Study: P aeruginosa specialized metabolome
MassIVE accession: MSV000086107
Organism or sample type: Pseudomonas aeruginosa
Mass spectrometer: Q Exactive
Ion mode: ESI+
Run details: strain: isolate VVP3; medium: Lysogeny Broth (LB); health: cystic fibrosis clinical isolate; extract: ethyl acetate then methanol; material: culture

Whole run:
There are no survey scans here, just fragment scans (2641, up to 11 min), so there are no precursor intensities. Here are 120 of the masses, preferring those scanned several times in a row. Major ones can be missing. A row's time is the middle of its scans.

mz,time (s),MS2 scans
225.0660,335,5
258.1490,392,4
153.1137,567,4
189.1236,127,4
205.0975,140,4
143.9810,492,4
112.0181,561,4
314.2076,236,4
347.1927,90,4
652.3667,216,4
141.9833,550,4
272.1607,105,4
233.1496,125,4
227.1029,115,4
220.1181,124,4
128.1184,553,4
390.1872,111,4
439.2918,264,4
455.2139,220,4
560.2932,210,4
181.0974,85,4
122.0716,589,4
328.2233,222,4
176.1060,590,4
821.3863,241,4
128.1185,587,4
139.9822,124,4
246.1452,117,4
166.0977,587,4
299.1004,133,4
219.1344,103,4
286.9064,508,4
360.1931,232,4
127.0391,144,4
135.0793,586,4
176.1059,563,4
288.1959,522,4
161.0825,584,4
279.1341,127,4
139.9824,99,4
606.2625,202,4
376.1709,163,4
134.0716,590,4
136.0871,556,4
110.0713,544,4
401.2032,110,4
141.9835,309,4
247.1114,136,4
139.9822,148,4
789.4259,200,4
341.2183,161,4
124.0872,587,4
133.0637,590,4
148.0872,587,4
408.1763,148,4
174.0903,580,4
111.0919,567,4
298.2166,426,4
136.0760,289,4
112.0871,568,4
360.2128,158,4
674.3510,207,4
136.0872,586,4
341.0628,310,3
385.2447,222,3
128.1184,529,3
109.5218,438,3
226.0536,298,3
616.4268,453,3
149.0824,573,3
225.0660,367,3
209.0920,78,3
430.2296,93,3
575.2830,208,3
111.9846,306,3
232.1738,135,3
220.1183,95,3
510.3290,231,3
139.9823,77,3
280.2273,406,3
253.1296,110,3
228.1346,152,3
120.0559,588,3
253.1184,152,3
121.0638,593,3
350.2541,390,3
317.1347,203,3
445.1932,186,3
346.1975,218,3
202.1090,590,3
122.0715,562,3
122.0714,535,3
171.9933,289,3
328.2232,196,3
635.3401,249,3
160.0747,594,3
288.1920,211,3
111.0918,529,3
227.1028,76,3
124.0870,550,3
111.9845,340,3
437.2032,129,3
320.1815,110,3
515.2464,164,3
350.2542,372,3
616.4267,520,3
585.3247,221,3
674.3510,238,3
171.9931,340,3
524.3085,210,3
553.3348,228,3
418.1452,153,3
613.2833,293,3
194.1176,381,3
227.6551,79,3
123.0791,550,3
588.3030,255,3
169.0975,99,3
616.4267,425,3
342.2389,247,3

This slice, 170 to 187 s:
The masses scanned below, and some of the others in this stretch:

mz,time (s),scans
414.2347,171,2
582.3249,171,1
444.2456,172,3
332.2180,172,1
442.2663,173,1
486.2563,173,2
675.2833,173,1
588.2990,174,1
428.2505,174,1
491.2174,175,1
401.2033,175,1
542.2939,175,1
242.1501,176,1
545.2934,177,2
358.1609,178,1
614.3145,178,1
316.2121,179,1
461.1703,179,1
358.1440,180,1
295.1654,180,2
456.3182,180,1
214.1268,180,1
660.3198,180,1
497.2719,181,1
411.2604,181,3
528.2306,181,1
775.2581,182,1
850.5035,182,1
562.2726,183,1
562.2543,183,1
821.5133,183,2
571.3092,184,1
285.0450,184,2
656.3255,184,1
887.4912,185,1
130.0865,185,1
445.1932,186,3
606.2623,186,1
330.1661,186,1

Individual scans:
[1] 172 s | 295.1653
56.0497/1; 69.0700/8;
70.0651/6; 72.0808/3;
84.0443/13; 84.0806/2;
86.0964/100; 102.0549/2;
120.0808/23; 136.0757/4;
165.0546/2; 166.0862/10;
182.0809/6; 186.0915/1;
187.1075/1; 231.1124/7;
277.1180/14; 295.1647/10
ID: [M+H]+ of C15H22N2O4; a weak lead is H-Leu-Tyr-OH, CC(C)CC(N)C(=O)NC(Cc1ccc(O)cc1)C(=O)O or something close to it. Class: Carboxylic acids and derivatives.
Peaks: 295.1647 C15H23N2O4+ precursor; 231.1124 C13H15N2O2+; 182.0809 C9H12NO3+; 166.0862 C9H12NO2+; 136.0757 C8H10NO+; 120.0808 C8H10N+; 86.0964 C5H12N+; 84.0443 C4H6NO+; 70.0651 C4H8N+; 69.0700 C5H9+

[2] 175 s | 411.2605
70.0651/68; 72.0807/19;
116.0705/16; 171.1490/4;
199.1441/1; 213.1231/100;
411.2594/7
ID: Likely CC(C)C(N)C(=O)NC(C(=O)N1CCCC1C(=O)N1CCCC1C(=O)O)C(C)C or a close isomer (C20H34N4O5, [M+H]+). Class: Polypeptides.
Peaks: 411.2594 C20H35N4O5+ precursor; 213.1231 C10H17N2O3+; 171.1490 C9H19N2O+; 116.0705 C5H10NO2+; 72.0807 C4H10N+; 70.0651 C4H8N+

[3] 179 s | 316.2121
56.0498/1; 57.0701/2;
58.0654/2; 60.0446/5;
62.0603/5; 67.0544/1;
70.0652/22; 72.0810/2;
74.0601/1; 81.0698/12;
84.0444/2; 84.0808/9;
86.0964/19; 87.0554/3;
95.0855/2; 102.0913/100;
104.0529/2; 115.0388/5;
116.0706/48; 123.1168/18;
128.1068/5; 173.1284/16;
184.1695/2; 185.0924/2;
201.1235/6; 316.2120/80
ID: Ion C16H30NO5+, likely [M+H]+ of C16H29NO5; structure open. This scan alone may not settle the call.
Peaks: 316.2120 C16H30NO5+ precursor; 128.1068 C7H14NO+; 123.1168 C9H15+; 116.0706 C5H10NO2+; 115.0388 C5H7O3+; 102.0913 C5H12NO+; 86.0964 C5H12N+; 84.0808 C5H10N+; 81.0698 C6H9+; 70.0652 C4H8N+; 62.0603 C2H8NO+; 60.0446 C2H6NO+
Possible structures for C16H29NO5 [M+H]+ (probability): COC(=O)CCC(=O)OCCN1C(C)(C)CC(O)CC1(C)C: 0.08; CC1(C)CC(OC(=O)CCCC(=O)O)CC(C)(C)N1CCO (in silico): 0.03; COC(=O)CCC(=O)OC1CC(C)(C)N(CCO)C(C)(C)C1 (in silico): 0.03; other: 0.86

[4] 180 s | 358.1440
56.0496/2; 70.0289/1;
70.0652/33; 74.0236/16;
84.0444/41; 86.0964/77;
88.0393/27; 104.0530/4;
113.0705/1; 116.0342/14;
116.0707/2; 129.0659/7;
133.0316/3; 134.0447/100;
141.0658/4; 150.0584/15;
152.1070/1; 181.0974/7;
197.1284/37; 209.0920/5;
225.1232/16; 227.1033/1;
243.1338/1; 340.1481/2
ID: Ion C15H24N3O5S+, likely [M+H]+ of C15H23N3O5S; structure open. This scan alone may not settle the call.
Peaks: 225.1232 C11H17N2O3+; 209.0920 C10H13N2O3+; 197.1284 C10H17N2O2+; 181.0974 C9H13N2O2+; 150.0584 C5H12NO2S+; 134.0447 C4H8NO4+; 129.0659 C5H9N2O2+; 116.0342 C4H6NO3+; 104.0530 C4H10NS+; 88.0393 C3H6NO2+; 86.0964 C5H12N+; 84.0444 C4H6NO+; 74.0236 C2H4NO2+; 70.0652 C4H8N+
Possible structures (probability): Glu-Pro-Met, CSCCC(NC(=O)C1CCCN1C(=O)C(N)CCC(=O)O)C(=O)O as [M+H-H2O]+: 0.10; CSCCC(NC(=O)C1CCCN1C(=O)C1CCC(=O)N1)C(=O)O as [M+H]+ (in silico): 0.10; other: 0.80

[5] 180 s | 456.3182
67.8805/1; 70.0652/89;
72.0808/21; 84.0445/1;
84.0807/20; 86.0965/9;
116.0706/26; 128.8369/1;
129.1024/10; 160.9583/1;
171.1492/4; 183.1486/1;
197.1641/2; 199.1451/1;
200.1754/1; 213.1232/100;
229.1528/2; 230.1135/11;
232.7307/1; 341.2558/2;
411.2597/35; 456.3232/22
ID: Tentative composition C22H42N5O5+.
Peaks: 456.3232 C22H42N5O5+ precursor; 411.2597 C20H35N4O5+ (loss of C2H7N); 230.1135 C9H16N3O4+; 213.1232 C10H17N2O3+; 129.1024 C6H13N2O+; 116.0706 C5H10NO2+; 86.0965 C5H12N+; 84.0807 C5H10N+; 72.0808 C4H10N+; 70.0652 C4H8N+

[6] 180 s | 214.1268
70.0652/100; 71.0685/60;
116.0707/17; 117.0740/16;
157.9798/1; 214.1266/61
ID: Ion C10H17N2O3+, likely [M+H]+ of C10H16N2O3; structure open. Class: Carboxylic acids and derivatives. What was isolated is the M+1 isotope of that ion.

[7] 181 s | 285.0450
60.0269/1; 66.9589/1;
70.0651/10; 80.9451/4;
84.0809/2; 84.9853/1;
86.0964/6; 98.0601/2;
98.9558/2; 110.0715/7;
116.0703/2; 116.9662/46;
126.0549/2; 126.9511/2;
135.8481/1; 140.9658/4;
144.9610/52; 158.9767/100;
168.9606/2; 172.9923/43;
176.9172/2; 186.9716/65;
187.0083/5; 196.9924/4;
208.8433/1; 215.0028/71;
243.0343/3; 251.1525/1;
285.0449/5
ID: Reads as calcium adduct ion (CaC11H16NO3Cl+).

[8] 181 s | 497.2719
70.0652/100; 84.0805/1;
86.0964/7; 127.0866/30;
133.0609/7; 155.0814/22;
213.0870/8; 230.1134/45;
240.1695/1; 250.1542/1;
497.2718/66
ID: [M+H]+ of C22H36N6O7; a weak lead is CCC(C)C(NC(=O)C1CCCN1C(=O)CN)C(=O)N1CCCC1C(=O)NC(CC(N)=O)C(=O)O or something close to it. Class: Polypeptides.
Peaks: 497.2718 C22H37N6O7+ precursor; 230.1134 C9H16N3O4+; 213.0870 C9H13N2O4+; 155.0814 C7H11N2O2+; 133.0609 C4H9N2O3+; 127.0866 C6H11N2O+; 86.0964 C5H12N+; 70.0652 C4H8N+
Possible structures for C22H36N6O7 [M+H]+ (probability): CCC(C)C(NC(=O)C1CCCN1C(=O)CN)C(=O)N1CCCC1C(=O)NC(CC(N)=O)C(=O)O: 0.20; CC(C)CC(NC(=O)C1CCCN1C(=O)CN)C(=O)N1CCCC1C(=O)NC(CC(N)=O)C(=O)O (in silico): 0.06; other: 0.74

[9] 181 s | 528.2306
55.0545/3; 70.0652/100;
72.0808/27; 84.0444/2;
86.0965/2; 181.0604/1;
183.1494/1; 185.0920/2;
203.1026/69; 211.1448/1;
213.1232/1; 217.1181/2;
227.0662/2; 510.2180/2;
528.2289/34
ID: Tentative composition C22H34N5O10+.
Peaks: 528.2289 C22H34N5O10+ precursor; 203.1026 C8H15N2O4+; 72.0808 C4H10N+; 70.0652 C4H8N+

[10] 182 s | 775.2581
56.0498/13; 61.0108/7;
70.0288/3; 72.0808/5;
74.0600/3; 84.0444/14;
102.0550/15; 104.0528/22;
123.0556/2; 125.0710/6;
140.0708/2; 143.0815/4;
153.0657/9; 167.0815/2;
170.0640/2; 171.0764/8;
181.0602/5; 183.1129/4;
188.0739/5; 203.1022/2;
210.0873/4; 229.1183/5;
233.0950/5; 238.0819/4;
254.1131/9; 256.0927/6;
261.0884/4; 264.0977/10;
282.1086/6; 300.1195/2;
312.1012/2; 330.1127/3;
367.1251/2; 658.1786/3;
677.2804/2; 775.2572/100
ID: Neutral losses: H3PO4 to 677.2804. Fragments with one fitting formula: 171.0764 C7H11N2O3+, 167.0815 C8H11N2O2+, 153.0657 C7H9N2O2+, 143.0815 C6H11N2O2+, 140.0708 C7H10NO2+, 125.0710 C6H9N2O+, 123.0556 C6H7N2O+, 102.0550 C4H8NO2+, 84.0444 C4H6NO+, 74.0600 C3H8NO+, 72.0808 C4H10N+, 70.0288 C3H4NO+, 56.0498 C3H6N+. Commonly read as 84.0444 (glutamate or glutamine fragment), though other structures fit.

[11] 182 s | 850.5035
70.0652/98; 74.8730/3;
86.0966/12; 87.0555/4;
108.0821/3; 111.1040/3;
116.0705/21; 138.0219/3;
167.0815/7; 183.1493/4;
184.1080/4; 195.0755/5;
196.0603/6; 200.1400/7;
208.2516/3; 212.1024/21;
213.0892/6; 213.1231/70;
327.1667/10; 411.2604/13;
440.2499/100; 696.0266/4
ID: Fragments with one fitting formula: 167.0815 C8H11N2O2+, 116.0705 C5H10NO2+, 86.0966 C5H12N+, 70.0652 C4H8N+. Commonly read as 70.0652 (proline immonium), though other structures fit.

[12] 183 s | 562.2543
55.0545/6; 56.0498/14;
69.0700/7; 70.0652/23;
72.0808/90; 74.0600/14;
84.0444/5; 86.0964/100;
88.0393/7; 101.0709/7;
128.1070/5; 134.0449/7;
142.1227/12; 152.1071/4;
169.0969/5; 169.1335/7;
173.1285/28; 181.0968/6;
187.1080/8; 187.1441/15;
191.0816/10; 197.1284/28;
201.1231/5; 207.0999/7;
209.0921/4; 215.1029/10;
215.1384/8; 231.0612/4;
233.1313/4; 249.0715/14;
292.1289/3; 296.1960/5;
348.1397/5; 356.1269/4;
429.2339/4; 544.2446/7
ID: Fragments with one fitting formula: 173.1285 C8H17N2O2+, 169.1335 C9H17N2O+, 142.1227 C8H16NO+, 101.0709 C4H9N2O+, 88.0393 C3H6NO2+, 86.0964 C5H12N+, 84.0444 C4H6NO+, 74.0600 C3H8NO+, 72.0808 C4H10N+, 70.0652 C4H8N+, 69.0700 C5H9+, 56.0498 C3H6N+, 55.0545 C4H7+. Commonly read as 86.0964 (leucine or isoleucine immonium), 70.0652 (proline immonium), though other structures fit. Formula candidates: C31H36N3O7+, score 0.27.

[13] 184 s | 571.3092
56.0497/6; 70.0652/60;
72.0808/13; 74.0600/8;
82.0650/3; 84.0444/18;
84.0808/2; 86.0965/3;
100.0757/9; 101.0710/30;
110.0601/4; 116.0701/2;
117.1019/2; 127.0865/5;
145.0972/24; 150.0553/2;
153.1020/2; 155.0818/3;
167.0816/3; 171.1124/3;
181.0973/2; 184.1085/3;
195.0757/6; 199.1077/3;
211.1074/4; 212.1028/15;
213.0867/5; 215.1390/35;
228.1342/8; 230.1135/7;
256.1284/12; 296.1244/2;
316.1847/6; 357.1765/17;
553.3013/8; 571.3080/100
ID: Tentative composition C25H43N6O9+.
Peaks: 571.3080 C25H43N6O9+ precursor; 357.1765 C15H25N4O6+; 316.1847 C12H24N6O4+•; 256.1284 C11H18N3O4+; 230.1135 C9H16N3O4+; 228.1342 C10H18N3O3+; 215.1390 C10H19N2O3+; 213.0867 C9H13N2O4+; 212.1028 C9H14N3O3+; 211.1074 C10H15N2O3+; 199.1077 C9H15N2O3+; 195.0757 C9H11N2O3+; 184.1085 C8H14N3O2+; 171.1124 C8H15N2O2+; 167.0816 C8H11N2O2+; 155.0818 C7H11N2O2+; 145.0972 C6H13N2O2+; 127.0865 C6H11N2O+; 110.0601 C6H8NO+; 101.0710 C4H9N2O+; 100.0757 C5H10NO+; 86.0965 C5H12N+; 84.0808 C5H10N+; 84.0444 C4H6NO+; 82.0650 C5H8N+; 74.0600 C3H8NO+; 72.0808 C4H10N+; 70.0652 C4H8N+; 56.0497 C3H6N+

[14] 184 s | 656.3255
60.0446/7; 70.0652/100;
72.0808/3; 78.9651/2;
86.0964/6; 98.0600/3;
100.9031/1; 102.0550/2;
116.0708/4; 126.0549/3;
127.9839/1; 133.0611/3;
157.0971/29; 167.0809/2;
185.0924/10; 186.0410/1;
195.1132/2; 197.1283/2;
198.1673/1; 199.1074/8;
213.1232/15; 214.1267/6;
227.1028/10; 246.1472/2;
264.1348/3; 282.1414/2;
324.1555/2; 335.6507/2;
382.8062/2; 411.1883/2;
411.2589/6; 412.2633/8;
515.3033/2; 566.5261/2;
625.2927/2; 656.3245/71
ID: [M+H]+ of C28H45N7O11; a weak lead is CCC(C)C(NC(=O)C(CCC(=O)O)NC(=O)C1CCCN1C(=O)C1CCCN1C(=O)C(N)CO)C(=O)NC(CC(N)=O)C(=O)O or something close to it. Class: Polypeptides.
Peaks: 656.3245 C28H46N7O11+ precursor; 227.1028 C10H15N2O4+; 213.1232 C10H17N2O3+; 199.1074 C9H15N2O3+; 185.0924 C8H13N2O3+; 157.0971 C7H13N2O2+; 86.0964 C5H12N+; 70.0652 C4H8N+; 60.0446 C2H6NO+
Possible structures for C28H45N7O11 [M+H]+ (probability): CCC(C)C(NC(=O)C(CCC(=O)O)NC(=O)C1CCCN1C(=O)C1CCCN1C(=O)C(N)CO)C(=O)NC(CC(N)=O)C(=O)O: 0.18; CC(C)CC(NC(=O)C(CCC(=O)O)NC(=O)C1CCCN1C(=O)C1CCCN1C(=O)C(N)CO)C(=O)NC(CC(N)=O)C(=O)O (in silico): 0.03; other: 0.79

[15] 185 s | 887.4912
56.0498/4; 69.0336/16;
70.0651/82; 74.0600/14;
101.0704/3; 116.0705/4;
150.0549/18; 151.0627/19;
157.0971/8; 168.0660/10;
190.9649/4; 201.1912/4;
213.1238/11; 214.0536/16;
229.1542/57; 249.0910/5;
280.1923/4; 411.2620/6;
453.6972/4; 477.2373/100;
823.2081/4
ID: Fragments with one fitting formula: 168.0660 C8H10NO3+, 157.0971 C7H13N2O2+, 74.0600 C3H8NO+, 70.0651 C4H8N+, 69.0336 C4H5O+. Commonly read as 70.0651 (proline immonium), though other structures fit.

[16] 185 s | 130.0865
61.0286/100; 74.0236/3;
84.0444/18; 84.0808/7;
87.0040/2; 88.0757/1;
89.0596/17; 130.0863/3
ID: Ion C6H12NO2+, likely [M+H]+ of C6H11NO2; structure open.
Peaks: 130.0863 C6H12NO2+ precursor; 89.0596 C4H9O2+ (loss of C2H3N); 84.0808 C5H10N+ (loss of CH2O2); 84.0444 C4H6NO+ (loss of C2H6O); 61.0286 C2H5O2+ (loss of C4H7N)

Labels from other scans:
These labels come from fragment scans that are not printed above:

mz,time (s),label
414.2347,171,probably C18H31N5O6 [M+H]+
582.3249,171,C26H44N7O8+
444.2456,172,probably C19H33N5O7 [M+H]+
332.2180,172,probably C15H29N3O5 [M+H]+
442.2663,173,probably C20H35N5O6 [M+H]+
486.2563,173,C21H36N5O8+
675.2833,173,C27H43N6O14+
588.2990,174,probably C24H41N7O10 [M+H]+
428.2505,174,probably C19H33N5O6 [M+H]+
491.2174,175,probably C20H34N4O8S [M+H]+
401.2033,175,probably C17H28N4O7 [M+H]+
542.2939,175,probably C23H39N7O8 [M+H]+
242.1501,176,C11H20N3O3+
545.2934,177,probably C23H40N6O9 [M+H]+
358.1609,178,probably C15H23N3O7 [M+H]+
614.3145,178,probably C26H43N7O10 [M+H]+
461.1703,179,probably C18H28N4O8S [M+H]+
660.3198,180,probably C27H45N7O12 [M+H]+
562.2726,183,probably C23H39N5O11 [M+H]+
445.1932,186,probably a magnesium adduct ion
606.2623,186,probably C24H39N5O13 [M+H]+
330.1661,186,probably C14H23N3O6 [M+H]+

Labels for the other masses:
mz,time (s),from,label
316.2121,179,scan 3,probably C16H29NO5 [M+H]+
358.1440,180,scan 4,probably C15H23N3O5S [M+H]+
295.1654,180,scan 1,"tentatively H-Leu-Tyr-OH or an isomer, C15H22N2O4 [M+H]+"
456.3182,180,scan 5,tentatively C22H42N5O5+
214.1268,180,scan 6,perhaps an isotope peak of C10H17N2O3+
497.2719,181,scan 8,"tentatively CCC(C)C(NC(=O)C1CCCN1C(=O)CN)C(=O)N1CCCC1C(=O)NC(CC(N)=O)C(=O)O or an isomer, C22H36N6O7 [M+H]+"
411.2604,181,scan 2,"likely CC(C)C(N)C(=O)NC(C(=O)N1CCCC1C(=O)N1CCCC1C(=O)O)C(C)C or an isomer, C20H34N4O5 [M+H]+"
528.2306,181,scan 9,tentatively C22H34N5O10+
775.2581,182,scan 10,unknown
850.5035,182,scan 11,unknown
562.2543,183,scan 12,unknown
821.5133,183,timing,probably [2M+H]+ of the molecule that gives 411.2604 (C20H34N4O5)
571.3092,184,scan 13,tentatively C25H43N6O9+
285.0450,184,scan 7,probably a calcium adduct ion
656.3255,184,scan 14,"tentatively CCC(C)C(NC(=O)C(CCC(=O)O)NC(=O)C1CCCN1C(=O)C1CCCN1C(=O)C(N)CO)C(=O)NC(CC(N)=O)C(=O)O or an isomer, C28H45N7O11 [M+H]+"
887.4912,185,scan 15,unknown
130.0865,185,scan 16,probably C6H11NO2 [M+H]+

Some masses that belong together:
- At 181 s, 2 masses probably come from one molecule, likely CC(C)C(N)C(=O)NC(C(=O)N1CCCC1C(=O)N1CCCC1C(=O)O)C(C)C or an isomer (C20H34N4O5): 411.2604 [M+H]+ and 821.5133 [2M+H]+.